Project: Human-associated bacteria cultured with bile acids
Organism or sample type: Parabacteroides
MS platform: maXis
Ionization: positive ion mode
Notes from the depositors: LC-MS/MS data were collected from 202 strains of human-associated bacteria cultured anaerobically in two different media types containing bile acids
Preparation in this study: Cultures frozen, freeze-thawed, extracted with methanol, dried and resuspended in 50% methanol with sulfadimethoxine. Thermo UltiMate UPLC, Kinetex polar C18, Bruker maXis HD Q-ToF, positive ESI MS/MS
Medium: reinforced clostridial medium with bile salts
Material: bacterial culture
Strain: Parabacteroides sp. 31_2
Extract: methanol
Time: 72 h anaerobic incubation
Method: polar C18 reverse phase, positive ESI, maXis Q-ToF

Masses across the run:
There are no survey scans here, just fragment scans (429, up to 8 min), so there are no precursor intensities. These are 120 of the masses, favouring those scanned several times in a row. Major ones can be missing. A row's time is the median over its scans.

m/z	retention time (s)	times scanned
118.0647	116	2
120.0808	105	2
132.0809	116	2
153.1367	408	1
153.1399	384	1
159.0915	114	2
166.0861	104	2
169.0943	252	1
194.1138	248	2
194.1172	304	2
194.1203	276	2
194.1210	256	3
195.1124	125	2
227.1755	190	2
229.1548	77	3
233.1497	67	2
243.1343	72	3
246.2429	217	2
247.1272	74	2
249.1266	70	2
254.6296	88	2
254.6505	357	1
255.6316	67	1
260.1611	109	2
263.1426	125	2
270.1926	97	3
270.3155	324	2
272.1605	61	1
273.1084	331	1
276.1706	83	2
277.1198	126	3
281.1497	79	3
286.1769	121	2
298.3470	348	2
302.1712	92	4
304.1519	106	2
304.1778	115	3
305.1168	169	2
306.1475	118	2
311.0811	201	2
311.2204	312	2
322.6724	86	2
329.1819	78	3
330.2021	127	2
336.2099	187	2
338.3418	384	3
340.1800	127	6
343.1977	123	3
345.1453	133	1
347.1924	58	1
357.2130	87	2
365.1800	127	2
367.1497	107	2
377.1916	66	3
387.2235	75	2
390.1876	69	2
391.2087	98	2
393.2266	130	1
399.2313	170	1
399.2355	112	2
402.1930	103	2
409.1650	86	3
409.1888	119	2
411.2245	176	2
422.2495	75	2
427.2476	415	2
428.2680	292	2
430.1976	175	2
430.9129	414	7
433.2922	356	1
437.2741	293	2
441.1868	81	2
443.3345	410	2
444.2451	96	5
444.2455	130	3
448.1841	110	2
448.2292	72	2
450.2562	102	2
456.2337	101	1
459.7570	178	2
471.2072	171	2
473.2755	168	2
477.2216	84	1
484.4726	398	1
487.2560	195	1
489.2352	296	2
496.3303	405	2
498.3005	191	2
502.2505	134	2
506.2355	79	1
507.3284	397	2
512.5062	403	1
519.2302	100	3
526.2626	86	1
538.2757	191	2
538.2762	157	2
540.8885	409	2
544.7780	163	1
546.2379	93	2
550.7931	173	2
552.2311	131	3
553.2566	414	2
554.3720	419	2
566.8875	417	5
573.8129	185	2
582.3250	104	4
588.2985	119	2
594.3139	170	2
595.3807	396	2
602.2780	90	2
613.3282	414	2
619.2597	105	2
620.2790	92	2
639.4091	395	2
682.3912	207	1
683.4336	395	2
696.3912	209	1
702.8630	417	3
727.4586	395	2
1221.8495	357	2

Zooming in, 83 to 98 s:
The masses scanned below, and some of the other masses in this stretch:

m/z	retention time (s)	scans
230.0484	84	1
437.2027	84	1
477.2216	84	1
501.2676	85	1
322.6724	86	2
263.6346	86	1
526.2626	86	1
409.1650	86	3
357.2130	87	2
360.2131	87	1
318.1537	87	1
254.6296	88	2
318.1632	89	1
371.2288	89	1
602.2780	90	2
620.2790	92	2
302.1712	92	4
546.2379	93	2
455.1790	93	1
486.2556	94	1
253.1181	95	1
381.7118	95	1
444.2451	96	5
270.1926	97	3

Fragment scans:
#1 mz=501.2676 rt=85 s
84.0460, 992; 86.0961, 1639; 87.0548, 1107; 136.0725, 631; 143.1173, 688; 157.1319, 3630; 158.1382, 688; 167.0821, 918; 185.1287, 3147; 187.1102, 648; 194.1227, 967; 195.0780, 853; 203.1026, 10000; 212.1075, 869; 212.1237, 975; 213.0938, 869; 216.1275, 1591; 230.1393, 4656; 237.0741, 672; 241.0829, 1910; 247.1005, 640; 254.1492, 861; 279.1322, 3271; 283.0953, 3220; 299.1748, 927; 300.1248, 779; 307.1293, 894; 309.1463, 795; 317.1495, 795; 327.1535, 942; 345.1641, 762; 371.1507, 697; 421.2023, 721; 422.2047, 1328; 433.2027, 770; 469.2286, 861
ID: Ion formula probably C21H37N6O8+.
Candidates for C21H36N6O8 [M+H]+, with the chance of each:
  CC(C)CC(NC(=O)C(C)N)C(=O)NC(CC(N)=O)C(=O)NC(CO)C(=O)N1CCCC1C(=O)O 0.14
  CCC(C)C(N)C(=O)NC(C)C(=O)NCC(=O)NCC(=O)N1CCCC1C(=O)NC(CO)C(=O)O 0.04
  other 0.82
Peak assignments:
  86.0961 C5H12N+
  87.0548 C3H7N2O+
  136.0725 C3H10N3O3+
  143.1173 C7H15N2O+
  167.0821 C8H11N2O2+
  185.1287 C9H17N2O2+
  203.1026 C8H15N2O4+
  212.1075 C14H14NO+
  212.1237 C6H18N3O5+
  254.1492 C12H20N3O3+
  299.1748 C18H23N2O2+
  307.1293 C15H19N2O5+
  421.2023 C15H29N6O8+ (C6H8 lost)
  422.2047 C19H28N5O6+
  433.2027 C16H29N6O8+ (C5H8 lost)

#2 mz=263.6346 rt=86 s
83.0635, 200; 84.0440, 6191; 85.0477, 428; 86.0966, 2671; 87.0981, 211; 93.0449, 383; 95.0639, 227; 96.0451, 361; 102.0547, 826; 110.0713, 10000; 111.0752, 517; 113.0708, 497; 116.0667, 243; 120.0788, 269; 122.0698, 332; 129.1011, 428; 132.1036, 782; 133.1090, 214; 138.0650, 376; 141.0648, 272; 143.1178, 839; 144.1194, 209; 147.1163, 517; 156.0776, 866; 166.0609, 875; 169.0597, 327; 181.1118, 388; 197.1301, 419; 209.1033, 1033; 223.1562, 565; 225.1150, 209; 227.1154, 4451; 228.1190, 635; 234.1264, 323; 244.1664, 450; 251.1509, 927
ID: No confident formula. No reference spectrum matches.

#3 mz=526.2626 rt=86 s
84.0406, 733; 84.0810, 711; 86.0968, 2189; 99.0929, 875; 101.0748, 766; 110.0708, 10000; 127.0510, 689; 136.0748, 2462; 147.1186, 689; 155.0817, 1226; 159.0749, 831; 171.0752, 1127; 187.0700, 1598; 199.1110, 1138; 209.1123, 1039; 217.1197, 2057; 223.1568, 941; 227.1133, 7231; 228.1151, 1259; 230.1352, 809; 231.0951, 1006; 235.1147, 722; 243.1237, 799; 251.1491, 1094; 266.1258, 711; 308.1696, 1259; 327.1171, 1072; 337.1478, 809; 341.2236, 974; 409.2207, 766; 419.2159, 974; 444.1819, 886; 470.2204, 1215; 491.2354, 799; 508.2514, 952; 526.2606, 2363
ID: C22H36N7O8+; most likely C22H35N7O8 as [M+H]+. No structure assigned. Likely class: Polypeptides. A better scan would help confirm this.
Candidates for C22H35N7O8 [M+H]+, with the chance of each:
  CCC(C)C(NC(=O)CNC(=O)C(N)CCC(=O)O)C(=O)NC(Cc1cnc[nH]1)C(=O)NC(C)C(=O)O (in silico) 0.11
  CC(C)CC(NC(=O)CNC(=O)C(N)CCC(=O)O)C(=O)NC(Cc1cnc[nH]1)C(=O)NC(C)C(=O)O 0.06
  other 0.83
Peak assignments:
  84.0810 C5H10N+
  86.0968 C5H12N+
  110.0708 C5H8N3+
  127.0510 C5H7N2O2+
  136.0748 C8H10NO+
  155.0817 C7H11N2O2+
  171.0752 C5H9N5O2+•
  187.0700 C5H9N5O3+•
  199.1110 C14H15O+
  209.1123 C7H17N2O5+
  217.1197 C10H13N6+
  230.1352 C7H16N7O2+
  231.0951 C7H13N5O4+•
  235.1147 C6H15N6O4+
  308.1696 C13H26NO7+
  444.1819 C16H26N7O8+ (C6H10 lost)
  508.2514 C22H34N7O7+ (H2O lost)
  526.2606 C22H36N7O8+ (precursor)

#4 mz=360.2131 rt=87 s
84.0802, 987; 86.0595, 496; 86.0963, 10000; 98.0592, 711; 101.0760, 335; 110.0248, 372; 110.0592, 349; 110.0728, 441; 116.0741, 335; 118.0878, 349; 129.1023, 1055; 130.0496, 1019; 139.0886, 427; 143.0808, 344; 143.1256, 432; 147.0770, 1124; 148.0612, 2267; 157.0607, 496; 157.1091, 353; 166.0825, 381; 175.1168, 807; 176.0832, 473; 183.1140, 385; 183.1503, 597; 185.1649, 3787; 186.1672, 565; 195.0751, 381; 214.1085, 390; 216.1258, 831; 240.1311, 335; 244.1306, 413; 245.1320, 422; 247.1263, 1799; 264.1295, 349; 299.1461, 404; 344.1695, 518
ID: [M+H]+ of C16H29N3O6; a weak lead is Leu-Val-Glu, CC(C)CC(N)C(=O)NC(C(=O)NC(CCC(=O)O)C(=O)O)C(C)C or something close to it.
Candidates for C16H29N3O6 [M+H]+, with the chance of each:
  Leu-Val-Glu, CC(C)CC(N)C(=O)NC(C(=O)NC(CCC(=O)O)C(=O)O)C(C)C 0.28
  Ile-Val-Glu, CCC(C)C(N)C(=O)NC(C(=O)NC(CCC(=O)O)C(=O)O)C(C)C 0.13
  other 0.59
Peak assignments:
  84.0802 C5H10N+
  86.0595 C4H8NO+
  86.0963 C5H12N+
  98.0592 C5H8NO+
  129.1023 C6H13N2O+
  130.0496 C5H8NO3+
  147.0770 C5H11N2O3+
  148.0612 C5H10NO4+
  157.0607 C6H9N2O3+
  185.1649 C10H21N2O+

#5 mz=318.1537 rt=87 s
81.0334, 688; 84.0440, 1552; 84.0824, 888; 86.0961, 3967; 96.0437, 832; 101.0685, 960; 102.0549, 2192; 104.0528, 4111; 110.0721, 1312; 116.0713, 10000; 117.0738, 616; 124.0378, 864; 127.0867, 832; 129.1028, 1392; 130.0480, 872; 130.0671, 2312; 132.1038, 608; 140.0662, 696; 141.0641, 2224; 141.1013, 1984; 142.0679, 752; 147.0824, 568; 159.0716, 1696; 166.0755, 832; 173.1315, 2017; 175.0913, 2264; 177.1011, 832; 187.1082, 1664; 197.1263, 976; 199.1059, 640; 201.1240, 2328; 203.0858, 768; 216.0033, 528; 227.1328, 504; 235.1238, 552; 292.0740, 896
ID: By mass alone: 129.1028 C6H13N2O+, 127.0867 C6H11N2O+, 116.0713 C5H10NO2+, 102.0549 C4H8NO2+, 86.0961 C5H12N+, 84.0440 C4H6NO+. No confident formula. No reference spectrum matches.

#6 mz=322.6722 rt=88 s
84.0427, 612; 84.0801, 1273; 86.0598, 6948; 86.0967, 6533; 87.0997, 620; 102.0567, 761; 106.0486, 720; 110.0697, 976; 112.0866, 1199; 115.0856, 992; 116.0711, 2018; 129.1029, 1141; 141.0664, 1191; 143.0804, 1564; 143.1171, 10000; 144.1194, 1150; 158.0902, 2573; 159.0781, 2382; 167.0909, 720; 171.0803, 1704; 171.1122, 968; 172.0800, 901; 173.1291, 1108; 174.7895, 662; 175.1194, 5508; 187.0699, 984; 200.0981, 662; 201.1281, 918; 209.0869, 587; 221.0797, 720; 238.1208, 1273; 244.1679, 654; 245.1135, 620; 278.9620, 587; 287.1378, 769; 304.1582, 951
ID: By mass alone: 116.0711 C5H10NO2+, 115.0856 C5H11N2O+, 112.0866 C5H10N3+, 86.0967 C5H12N+, 86.0598 C4H8NO+, 84.0801 C5H10N+. No confident formula. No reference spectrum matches.

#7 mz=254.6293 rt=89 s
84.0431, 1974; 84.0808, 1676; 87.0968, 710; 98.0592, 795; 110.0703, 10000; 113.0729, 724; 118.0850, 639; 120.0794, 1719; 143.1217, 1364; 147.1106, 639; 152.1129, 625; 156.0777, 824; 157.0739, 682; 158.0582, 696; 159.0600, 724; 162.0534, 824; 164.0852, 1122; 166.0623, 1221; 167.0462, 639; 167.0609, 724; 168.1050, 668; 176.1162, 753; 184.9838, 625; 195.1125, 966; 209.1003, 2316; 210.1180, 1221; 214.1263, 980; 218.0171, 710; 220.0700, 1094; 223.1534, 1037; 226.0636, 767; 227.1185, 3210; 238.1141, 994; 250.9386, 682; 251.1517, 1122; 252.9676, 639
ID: No confident formula. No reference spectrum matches.

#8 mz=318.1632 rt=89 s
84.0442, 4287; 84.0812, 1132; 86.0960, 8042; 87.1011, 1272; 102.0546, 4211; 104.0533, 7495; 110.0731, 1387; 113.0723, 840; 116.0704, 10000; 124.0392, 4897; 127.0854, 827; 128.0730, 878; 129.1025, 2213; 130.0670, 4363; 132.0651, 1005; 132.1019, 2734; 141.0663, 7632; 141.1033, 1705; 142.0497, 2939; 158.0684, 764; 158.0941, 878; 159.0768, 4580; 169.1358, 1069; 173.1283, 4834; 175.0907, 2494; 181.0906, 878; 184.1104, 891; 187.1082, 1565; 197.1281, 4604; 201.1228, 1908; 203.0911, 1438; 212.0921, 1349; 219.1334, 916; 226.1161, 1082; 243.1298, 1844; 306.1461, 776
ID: Neutral losses: C2H5NO2 to 243.1298. By mass alone: 132.0651 C5H10NO3+, 129.1025 C6H13N2O+, 116.0704 C5H10NO2+, 102.0546 C4H8NO2+, 86.0960 C5H12N+, 84.0812 C5H10N+, 84.0442 C4H6NO+. No confident formula. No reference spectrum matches.

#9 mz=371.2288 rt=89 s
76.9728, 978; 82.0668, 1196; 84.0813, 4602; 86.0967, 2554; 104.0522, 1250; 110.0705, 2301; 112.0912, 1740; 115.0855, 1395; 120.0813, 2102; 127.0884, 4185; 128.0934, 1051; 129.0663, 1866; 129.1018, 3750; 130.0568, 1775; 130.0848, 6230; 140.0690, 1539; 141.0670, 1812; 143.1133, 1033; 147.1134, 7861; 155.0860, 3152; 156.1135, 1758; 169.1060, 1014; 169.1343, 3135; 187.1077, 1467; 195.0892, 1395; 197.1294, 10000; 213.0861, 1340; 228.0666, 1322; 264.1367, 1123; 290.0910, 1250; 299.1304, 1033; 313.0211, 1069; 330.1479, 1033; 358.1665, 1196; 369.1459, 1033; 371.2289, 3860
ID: Ion formula C17H31N4O5+; adduct and structure open. A better scan would help confirm this.
Peak assignments:
  84.0813 C5H10N+
  86.0967 C5H12N+
  110.0705 C5H8N3+
  120.0813 C8H10N+
  129.0663 C5H9N2O2+
  129.1018 C6H13N2O+
  140.0690 C5H8N4O+•
  147.1134 C6H15N2O2+
  155.0860 C12H11+
  156.1135 C7H14N3O+
  169.1343 C9H17N2O+
  187.1077 C8H15N2O3+
  195.0892 C10H13NO3+•
  197.1294 C10H17N2O2+
  213.0861 C9H13N2O4+
  264.1367 C15H20O4+•
  371.2289 C17H31N4O5+ (precursor)

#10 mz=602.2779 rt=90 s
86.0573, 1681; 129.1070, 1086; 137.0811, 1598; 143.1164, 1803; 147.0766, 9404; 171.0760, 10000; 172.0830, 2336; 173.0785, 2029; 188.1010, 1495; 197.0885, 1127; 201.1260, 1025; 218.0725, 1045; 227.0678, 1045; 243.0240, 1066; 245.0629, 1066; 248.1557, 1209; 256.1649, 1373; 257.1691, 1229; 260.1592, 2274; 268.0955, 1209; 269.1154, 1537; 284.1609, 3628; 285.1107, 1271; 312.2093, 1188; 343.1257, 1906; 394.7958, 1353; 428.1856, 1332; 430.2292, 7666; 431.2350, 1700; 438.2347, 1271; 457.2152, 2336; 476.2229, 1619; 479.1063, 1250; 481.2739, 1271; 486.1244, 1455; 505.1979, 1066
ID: C24H40N7O11+; most likely C24H39N7O11 as [M+H]+. No structure assigned. A better scan would help confirm this.
Peak assignments:
  137.0811 C5H13O4+
  147.0766 C5H11N2O3+
  171.0760 C7H11N2O3+
  172.0830 C5H10N5O2+
  197.0885 C4H13N4O5+
  201.1260 C12H15N3+•
  227.0678 C10H7N6O+
  248.1557 C19H20+•
  256.1649 C12H22N3O3+
  269.1154 C13H13N6O+
  343.1257 C13H19N4O7+

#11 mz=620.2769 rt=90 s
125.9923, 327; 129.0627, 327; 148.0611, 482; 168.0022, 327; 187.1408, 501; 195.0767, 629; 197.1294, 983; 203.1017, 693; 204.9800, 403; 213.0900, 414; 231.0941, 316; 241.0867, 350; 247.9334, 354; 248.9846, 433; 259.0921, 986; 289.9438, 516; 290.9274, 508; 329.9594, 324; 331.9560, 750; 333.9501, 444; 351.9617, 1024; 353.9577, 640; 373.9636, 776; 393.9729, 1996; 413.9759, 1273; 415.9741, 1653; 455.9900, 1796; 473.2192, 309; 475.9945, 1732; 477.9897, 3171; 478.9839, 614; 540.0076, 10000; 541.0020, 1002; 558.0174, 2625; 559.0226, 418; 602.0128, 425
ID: Ion formula C25H42N5O13+; adduct and structure open. A better scan would help confirm this. Much of the strong signal is not assigned to this ion.

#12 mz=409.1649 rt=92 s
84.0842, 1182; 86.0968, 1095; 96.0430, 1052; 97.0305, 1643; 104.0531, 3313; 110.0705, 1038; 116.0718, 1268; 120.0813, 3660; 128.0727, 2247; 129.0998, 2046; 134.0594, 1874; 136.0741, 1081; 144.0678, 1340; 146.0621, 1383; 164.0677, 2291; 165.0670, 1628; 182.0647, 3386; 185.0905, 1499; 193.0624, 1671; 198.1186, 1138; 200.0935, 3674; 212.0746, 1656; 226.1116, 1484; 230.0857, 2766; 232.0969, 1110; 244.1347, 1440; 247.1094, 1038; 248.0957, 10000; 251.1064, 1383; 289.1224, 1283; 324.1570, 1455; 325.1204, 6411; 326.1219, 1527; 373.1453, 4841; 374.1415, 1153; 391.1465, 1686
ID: Neutral losses: 2 H2O to 373.1453. By mass alone: 120.0813 C8H10N+, 110.0705 C5H8N3+, 86.0968 C5H12N+. No confident formula. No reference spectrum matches.

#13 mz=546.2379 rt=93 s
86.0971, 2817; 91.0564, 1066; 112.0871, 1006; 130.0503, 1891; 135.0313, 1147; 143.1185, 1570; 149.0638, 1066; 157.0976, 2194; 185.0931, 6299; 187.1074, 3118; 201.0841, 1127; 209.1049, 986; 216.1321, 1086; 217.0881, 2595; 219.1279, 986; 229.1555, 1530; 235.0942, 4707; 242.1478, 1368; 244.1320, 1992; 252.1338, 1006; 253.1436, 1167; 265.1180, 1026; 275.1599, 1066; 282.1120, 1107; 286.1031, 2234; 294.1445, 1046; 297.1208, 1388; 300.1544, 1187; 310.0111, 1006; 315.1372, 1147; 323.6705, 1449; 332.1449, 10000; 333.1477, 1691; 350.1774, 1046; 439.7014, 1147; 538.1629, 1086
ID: Ion formula probably C22H36N5O11+. A better scan would help confirm this.
Peak assignments:
  86.0971 C5H12N+
  112.0871 C5H10N3+
  130.0503 C5H8NO3+
  135.0313 C7H5NO2+•
  143.1185 C7H15N2O+
  157.0976 C7H13N2O2+
  185.0931 C8H13N2O3+
  187.1074 C8H15N2O3+
  217.0881 C16H11N+•
  229.1555 C11H21N2O3+
  235.0942 C11H13N3O3+•
  252.1338 C12H18N3O3+
  265.1180 C13H17N2O4+
  275.1599 C12H23N2O5+
  282.1120 C17H16NO3+
  286.1031 C11H16N3O6+
  294.1445 C14H20N3O4+
  300.1544 C13H22N3O5+
  332.1449 C13H22N3O7+

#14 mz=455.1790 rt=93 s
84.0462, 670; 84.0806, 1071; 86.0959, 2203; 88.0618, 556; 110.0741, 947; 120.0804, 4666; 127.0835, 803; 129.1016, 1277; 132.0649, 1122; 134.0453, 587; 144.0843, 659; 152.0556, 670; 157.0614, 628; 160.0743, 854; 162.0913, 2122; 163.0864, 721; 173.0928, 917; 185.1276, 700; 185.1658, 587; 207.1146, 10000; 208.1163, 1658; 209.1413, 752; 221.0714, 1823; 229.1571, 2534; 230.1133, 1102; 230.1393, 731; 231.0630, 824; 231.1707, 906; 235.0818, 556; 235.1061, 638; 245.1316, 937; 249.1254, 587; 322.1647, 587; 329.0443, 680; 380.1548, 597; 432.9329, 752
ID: By mass alone: 132.0649 C5H10NO3+, 120.0804 C8H10N+, 86.0959 C5H12N+, 84.0806 C5H10N+. No confident formula. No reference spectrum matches.

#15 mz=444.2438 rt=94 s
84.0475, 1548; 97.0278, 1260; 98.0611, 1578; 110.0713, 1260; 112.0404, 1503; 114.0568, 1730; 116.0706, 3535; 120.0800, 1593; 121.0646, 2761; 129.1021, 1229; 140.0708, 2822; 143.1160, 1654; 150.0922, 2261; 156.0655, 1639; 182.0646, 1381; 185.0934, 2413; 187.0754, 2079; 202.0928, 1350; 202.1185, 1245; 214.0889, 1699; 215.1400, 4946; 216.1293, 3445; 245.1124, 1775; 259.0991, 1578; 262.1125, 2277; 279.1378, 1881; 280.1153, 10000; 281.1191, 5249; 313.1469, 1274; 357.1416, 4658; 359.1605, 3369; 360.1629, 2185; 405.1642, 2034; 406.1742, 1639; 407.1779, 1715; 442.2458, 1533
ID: By mass alone: 150.0922 C9H12NO+, 140.0708 C7H10NO2+, 120.0800 C8H10N+, 116.0706 C5H10NO2+. No confident formula. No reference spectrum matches.

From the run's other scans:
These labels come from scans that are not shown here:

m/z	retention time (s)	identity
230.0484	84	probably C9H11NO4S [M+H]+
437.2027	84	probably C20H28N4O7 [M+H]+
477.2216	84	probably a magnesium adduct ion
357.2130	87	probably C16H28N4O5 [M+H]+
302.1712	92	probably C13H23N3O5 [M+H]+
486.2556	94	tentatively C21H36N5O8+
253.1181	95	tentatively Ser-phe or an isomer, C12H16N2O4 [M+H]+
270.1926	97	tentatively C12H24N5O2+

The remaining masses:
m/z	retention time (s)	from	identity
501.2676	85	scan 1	tentatively C21H37N6O8+
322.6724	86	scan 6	no label
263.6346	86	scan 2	no label
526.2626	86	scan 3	probably C22H35N7O8 [M+H]+
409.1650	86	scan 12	no label
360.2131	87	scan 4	tentatively Leu-Val-Glu or an isomer, C16H29N3O6 [M+H]+
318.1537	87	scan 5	no label
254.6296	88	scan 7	no label
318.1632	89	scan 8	no label
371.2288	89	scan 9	probably C17H31N4O5+
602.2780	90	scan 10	probably C24H39N7O11 [M+H]+
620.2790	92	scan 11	probably C25H42N5O13+ (the spectrum may be mixed)
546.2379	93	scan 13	tentatively C22H36N5O11+
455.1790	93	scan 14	no label
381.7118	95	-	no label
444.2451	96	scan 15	no label